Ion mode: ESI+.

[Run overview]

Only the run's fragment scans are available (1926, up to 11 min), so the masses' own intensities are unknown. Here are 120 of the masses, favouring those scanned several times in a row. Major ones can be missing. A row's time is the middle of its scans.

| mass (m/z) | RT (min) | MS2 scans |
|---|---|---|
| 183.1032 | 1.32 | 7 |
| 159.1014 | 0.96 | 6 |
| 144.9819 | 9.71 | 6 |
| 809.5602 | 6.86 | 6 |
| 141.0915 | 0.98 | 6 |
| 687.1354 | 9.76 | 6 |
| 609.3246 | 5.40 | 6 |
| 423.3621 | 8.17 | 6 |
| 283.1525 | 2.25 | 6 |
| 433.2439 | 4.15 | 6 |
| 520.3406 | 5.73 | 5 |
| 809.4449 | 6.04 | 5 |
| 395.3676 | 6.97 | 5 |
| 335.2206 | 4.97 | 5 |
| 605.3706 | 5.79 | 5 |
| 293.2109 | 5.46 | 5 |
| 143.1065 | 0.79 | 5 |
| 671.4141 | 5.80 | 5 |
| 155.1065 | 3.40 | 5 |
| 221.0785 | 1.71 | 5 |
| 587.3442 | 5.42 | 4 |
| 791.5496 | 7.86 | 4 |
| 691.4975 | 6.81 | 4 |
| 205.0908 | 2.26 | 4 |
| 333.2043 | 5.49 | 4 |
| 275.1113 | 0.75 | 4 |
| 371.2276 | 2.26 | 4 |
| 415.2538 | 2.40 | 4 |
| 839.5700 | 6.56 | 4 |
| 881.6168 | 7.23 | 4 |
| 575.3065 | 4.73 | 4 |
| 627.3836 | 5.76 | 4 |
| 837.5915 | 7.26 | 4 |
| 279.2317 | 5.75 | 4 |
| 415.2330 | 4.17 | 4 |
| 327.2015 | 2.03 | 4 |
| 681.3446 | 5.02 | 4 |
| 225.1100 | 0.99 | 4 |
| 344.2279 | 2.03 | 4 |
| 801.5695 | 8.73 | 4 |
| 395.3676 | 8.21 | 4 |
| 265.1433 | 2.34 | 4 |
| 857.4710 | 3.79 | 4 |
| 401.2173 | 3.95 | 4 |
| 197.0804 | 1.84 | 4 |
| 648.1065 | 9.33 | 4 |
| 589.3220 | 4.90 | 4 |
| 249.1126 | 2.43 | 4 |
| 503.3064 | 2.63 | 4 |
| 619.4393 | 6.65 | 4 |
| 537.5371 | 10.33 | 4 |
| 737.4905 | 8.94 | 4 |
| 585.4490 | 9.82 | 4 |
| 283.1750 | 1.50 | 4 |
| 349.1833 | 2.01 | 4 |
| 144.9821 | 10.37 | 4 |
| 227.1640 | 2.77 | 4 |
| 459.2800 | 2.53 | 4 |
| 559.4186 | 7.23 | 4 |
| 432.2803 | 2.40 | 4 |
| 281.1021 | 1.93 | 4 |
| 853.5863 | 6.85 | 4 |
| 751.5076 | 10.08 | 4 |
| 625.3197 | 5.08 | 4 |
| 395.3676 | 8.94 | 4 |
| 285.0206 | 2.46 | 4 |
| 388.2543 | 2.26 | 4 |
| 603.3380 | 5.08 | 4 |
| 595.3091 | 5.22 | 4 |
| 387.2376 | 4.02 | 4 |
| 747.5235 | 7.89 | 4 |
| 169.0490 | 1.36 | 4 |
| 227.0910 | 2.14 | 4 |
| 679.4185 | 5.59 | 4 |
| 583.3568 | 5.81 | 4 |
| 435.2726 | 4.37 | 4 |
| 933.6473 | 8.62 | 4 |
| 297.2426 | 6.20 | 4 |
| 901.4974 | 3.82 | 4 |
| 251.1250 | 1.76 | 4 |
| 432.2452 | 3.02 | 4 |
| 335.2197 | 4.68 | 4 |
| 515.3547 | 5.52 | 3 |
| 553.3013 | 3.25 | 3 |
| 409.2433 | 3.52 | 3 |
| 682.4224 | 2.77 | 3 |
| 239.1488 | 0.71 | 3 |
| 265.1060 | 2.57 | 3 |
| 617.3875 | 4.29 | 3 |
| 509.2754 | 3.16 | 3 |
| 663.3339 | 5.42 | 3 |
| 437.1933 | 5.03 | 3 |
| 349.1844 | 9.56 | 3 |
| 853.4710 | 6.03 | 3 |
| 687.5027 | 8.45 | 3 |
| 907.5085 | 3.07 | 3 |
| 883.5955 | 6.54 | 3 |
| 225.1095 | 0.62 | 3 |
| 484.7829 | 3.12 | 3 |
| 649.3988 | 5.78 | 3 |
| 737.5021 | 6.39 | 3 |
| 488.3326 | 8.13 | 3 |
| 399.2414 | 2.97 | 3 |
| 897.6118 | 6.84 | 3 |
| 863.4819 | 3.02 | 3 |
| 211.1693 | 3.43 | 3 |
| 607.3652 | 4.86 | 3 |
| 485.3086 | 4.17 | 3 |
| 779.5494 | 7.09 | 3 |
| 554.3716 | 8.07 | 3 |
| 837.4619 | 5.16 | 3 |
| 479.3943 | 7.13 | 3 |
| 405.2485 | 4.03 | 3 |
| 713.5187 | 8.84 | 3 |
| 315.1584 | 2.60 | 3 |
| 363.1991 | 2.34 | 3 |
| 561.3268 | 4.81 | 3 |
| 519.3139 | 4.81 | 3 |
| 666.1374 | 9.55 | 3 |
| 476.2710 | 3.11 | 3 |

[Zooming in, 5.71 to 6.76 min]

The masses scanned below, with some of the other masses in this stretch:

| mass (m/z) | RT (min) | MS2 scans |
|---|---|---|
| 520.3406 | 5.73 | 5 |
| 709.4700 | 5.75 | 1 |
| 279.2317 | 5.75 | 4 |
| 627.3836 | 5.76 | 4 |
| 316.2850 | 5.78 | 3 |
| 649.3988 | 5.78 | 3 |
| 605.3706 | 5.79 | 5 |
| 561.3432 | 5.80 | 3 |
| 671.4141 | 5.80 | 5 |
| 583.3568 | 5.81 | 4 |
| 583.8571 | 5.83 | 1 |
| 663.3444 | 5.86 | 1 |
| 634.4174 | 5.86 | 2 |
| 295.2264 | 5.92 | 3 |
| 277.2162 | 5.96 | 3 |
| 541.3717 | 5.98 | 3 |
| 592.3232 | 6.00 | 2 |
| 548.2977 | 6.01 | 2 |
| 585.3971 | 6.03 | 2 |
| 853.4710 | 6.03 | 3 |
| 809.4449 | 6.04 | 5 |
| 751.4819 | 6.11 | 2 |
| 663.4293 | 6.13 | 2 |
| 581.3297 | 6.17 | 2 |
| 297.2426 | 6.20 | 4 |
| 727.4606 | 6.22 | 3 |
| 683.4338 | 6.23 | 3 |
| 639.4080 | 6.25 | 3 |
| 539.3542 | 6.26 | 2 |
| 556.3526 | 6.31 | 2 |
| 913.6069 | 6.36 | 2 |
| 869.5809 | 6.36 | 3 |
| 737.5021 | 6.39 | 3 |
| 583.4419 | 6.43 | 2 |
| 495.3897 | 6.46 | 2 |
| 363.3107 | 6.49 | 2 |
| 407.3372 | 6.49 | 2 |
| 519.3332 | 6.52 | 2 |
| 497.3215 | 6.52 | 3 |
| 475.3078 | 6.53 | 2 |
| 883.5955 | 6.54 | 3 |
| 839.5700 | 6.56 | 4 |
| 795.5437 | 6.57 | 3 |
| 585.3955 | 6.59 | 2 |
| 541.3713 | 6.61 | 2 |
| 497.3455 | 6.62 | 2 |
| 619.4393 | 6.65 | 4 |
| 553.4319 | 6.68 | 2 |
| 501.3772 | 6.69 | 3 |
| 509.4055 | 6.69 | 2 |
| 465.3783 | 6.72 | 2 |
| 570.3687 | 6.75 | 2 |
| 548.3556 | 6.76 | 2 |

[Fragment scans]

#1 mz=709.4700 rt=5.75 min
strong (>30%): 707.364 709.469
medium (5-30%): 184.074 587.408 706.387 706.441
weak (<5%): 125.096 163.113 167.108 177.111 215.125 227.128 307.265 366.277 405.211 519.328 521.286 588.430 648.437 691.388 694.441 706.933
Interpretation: Fragments with one fitting formula: 125.096 C8H13O+.

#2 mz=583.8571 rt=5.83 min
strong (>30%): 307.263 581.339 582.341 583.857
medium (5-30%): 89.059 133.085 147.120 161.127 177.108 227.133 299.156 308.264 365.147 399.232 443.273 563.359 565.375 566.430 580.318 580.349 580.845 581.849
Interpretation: Fragments with one fitting formula: 89.059 C4H9O2+. Commonly read as 89.059 (polyethylene glycol unit), though other structures fit.

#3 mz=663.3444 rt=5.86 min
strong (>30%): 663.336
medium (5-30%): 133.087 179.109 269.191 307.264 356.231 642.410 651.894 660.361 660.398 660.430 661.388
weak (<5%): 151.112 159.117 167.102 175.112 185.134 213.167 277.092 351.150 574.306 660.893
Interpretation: Fragments with one fitting formula: 159.117 C12H15+, 151.112 C10H15O+.

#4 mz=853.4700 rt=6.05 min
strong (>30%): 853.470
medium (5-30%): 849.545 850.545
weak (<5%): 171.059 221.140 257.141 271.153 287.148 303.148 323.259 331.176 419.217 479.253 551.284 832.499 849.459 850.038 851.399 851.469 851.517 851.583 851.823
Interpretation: Unassigned.

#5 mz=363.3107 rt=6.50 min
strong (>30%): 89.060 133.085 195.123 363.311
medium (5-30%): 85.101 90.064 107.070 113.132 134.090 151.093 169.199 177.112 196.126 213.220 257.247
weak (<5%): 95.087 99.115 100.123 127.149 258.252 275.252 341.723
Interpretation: Tentatively 3,6,9,12-Tetraoxatetracosan-1-ol, CCCCCCCCCCCCOCCOCCOCCOCCO or a related isomer (C20H42O5, [M+H]+). Confidence 0.58. Class: Organooxygen compounds.
Annotated peaks: 363.311 C20H43O5+ precursor | 257.247 C16H33O2+ | 213.220 C14H29O+ | 195.123 C8H19O5+ | 127.149 C9H19+ | 113.132 C8H17+ | 107.070 C4H11O3+ | 85.101 C6H13+
Ranked candidates for C20H42O5 [M+H]+: 3,6,9,12-Tetraoxatetracosan-1-ol, CCCCCCCCCCCCOCCOCCOCCOCCO, p=41% | something else, p=59%

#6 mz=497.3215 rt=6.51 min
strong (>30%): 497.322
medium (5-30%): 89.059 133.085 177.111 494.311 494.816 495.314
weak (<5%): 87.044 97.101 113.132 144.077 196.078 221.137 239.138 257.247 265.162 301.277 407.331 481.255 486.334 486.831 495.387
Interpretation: Fragments with one fitting formula: 113.132 C8H17+, 97.101 C7H13+, 89.059 C4H9O2+, 87.044 C4H7O2+. Commonly read as 89.059 (polyethylene glycol unit), though other structures fit.

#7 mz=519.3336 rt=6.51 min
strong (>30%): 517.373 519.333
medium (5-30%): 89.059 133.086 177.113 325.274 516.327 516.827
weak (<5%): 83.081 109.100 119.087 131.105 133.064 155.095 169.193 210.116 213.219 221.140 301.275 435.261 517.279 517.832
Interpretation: Fragments with one fitting formula: 133.086 C6H13O3+, 89.059 C4H9O2+.

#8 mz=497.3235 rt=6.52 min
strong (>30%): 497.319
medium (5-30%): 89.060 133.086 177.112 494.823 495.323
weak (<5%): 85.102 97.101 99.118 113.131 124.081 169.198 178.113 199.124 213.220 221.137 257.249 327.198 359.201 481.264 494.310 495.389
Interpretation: Fragments with one fitting formula: 133.086 C6H13O3+, 97.101 C7H13+, 89.060 C4H9O2+. Commonly read as 133.086 (polyethylene glycol unit), 89.060 (polyethylene glycol unit), though other structures fit.

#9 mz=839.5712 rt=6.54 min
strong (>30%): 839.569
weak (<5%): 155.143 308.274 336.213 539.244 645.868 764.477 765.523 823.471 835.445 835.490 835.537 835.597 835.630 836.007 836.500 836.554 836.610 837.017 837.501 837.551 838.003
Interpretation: Best ion formula, uncertain: C41H84NaO15+. Another ion of the same compound would help confirm this.

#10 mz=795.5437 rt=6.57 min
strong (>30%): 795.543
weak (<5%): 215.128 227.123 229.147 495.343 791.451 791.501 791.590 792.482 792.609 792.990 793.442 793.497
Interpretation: Best ion formula, uncertain: C39H80NaO14+. Another ion of the same compound would help confirm this.

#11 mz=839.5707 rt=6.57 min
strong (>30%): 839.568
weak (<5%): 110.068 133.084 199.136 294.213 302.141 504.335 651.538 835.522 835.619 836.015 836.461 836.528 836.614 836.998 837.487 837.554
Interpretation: Best ion formula, uncertain: C41H84NaO15+. Another ion of the same compound would help confirm this.

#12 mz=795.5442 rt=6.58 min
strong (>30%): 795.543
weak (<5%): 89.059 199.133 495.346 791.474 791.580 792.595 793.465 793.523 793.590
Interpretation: Best ion formula, uncertain: C39H80NaO14+. Another ion of the same compound would help confirm this.

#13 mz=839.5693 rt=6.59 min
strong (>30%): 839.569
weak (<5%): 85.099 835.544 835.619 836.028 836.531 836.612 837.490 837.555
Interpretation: Best ion formula, uncertain: C41H84NaO15+. Another ion of the same compound would help confirm this.

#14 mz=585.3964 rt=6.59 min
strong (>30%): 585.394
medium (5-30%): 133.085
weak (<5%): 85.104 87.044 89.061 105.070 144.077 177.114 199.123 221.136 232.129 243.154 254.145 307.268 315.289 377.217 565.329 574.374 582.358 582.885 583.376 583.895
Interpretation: Best ion formula, uncertain: C30H58NaO9+. The call may need more than this one scan.

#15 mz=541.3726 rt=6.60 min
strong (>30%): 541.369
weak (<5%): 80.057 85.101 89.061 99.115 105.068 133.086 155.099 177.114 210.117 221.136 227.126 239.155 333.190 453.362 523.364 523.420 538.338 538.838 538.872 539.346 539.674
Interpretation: Fragments with one fitting formula: 133.086 C6H13O3+, 85.101 C6H13+. Commonly read as 133.086 (polyethylene glycol unit), though other structures fit.

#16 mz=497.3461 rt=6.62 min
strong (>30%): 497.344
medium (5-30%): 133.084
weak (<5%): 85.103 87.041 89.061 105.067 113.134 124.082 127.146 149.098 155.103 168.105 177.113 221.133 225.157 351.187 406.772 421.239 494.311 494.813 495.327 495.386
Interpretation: Best ion formula, uncertain: C28H49O7+. This scan alone may not settle the call.

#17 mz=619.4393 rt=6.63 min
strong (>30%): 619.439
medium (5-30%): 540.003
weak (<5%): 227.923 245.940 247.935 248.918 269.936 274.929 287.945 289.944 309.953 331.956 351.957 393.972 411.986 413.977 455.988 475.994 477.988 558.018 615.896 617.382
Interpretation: The ion is C31H64NaO10+. Another ion of the same compound would help confirm this.

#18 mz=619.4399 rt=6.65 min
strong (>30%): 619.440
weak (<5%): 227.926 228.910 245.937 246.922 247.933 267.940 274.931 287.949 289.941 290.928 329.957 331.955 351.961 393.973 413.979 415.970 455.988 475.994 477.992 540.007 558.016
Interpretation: The ion is C31H64NaO10+. Another ion of the same compound would help confirm this.

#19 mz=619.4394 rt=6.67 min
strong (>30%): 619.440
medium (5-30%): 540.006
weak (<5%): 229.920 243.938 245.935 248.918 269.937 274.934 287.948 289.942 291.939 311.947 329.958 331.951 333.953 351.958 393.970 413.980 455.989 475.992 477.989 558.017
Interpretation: The ion is C31H64NaO10+. Another ion of the same compound would help confirm this.

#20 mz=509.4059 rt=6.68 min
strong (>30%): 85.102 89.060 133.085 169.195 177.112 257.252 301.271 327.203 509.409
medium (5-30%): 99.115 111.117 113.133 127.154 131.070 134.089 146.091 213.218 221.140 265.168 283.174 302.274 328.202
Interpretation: Ion C27H57O8+, likely [M+H]+ of C27H56O8; structure open. Confidence 0.75.
Annotated peaks: 509.409 C27H57O8+ precursor | 327.203 C14H31O8+ | 283.174 C12H27O7+ | 169.195 C12H25+ | 131.070 C6H11O3+ | 113.133 C8H17+ | 111.117 C8H15+ | 85.102 C6H13+
Ranked candidates for C27H56O8 [M+H]+: CCCCCCCCCCCCCOCCOCCOCCOCCOCCOCCOCCO, p=38% | something else, p=62%

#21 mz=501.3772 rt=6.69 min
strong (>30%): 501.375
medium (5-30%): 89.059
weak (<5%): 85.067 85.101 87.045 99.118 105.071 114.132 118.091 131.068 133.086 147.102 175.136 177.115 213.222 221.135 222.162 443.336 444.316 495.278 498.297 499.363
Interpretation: Best ion formula, uncertain: C26H54NaO7+. This scan alone may not settle the call.

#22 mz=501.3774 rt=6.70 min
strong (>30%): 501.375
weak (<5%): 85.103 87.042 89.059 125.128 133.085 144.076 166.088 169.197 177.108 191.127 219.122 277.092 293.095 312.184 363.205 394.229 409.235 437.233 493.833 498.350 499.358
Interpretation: Best ion formula, uncertain: C26H54NaO7+. This scan alone may not settle the call.

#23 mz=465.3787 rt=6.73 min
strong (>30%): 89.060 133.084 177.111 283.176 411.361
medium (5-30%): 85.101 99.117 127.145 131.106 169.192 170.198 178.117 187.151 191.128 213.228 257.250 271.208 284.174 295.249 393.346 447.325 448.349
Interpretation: Best ion formula, uncertain: C25H53O7+.

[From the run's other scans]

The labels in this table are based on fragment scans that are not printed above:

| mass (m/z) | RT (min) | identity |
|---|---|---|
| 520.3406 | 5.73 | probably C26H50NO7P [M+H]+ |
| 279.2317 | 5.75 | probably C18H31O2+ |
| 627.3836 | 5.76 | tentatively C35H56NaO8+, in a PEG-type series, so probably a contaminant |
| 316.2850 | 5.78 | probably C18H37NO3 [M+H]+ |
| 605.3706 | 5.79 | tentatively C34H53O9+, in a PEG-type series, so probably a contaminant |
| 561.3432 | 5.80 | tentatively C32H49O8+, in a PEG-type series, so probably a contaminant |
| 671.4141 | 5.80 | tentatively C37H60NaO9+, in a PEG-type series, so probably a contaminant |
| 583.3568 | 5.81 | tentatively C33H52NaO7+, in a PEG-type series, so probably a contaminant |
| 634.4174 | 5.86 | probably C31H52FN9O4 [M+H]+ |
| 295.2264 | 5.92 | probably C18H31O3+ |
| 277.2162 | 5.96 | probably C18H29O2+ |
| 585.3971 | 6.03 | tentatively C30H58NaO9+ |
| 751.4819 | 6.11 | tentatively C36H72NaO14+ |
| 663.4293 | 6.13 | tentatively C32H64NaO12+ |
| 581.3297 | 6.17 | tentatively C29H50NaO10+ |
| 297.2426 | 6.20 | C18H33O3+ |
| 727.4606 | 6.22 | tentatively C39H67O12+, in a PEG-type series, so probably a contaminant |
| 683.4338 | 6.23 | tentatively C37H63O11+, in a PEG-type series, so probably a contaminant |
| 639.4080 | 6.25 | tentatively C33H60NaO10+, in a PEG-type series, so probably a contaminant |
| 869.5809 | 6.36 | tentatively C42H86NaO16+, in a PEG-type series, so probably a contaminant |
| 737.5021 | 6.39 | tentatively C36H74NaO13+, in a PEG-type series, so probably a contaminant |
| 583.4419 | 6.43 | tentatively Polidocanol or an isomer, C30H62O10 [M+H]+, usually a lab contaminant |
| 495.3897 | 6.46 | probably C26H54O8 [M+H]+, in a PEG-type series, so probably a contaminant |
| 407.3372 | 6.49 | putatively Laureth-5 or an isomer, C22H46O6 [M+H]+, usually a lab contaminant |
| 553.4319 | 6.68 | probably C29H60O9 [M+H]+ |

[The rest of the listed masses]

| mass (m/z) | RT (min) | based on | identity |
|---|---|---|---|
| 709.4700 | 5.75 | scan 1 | no label |
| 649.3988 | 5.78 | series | likely an ethoxylated polymer, one of a series with steps of C2H4O |
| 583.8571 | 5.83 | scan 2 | no label |
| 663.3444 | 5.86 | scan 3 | no label |
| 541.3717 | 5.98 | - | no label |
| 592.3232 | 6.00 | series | likely an ethoxylated polymer, one of a series with steps of C2H4O |
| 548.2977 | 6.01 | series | likely an ethoxylated polymer, one of a series with steps of C2H4O |
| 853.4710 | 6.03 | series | likely an ethoxylated polymer, one of a series with steps of C2H4O |
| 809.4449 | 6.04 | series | likely an ethoxylated polymer, one of a series with steps of C2H4O |
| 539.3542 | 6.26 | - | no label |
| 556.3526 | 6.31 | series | likely an ethoxylated polymer, one of a series with steps of C2H4O |
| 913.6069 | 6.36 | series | likely an ethoxylated polymer, one of a series with steps of C2H4O |
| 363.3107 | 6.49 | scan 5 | tentatively 3,6,9,12-Tetraoxatetracosan-1-ol or an isomer, C20H42O5 [M+H]+, usually a lab contaminant |
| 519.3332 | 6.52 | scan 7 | no label |
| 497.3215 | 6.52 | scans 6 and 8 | no label |
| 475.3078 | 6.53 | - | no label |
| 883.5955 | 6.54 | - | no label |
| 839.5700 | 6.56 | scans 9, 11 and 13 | tentatively C41H84NaO15+ |
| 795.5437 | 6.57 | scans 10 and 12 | tentatively C39H80NaO14+ |
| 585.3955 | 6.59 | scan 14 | tentatively C30H58NaO9+, in a PEG-type series, so probably a contaminant |
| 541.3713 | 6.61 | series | likely an ethoxylated polymer, one of a series with steps of C2H4O |
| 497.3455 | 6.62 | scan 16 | tentatively C28H49O7+, in a PEG-type series, so probably a contaminant |
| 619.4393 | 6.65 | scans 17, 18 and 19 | probably C31H64NaO10+ |
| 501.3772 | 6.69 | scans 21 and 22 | tentatively C26H54NaO7+ |
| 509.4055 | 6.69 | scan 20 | probably C27H56O8 [M+H]+ |
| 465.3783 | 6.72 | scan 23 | tentatively C25H53O7+ |
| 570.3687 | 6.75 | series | likely an ethoxylated polymer, one of a series with steps of C2H4O |
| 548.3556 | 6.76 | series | likely an ethoxylated polymer, one of a series with steps of C2H4O |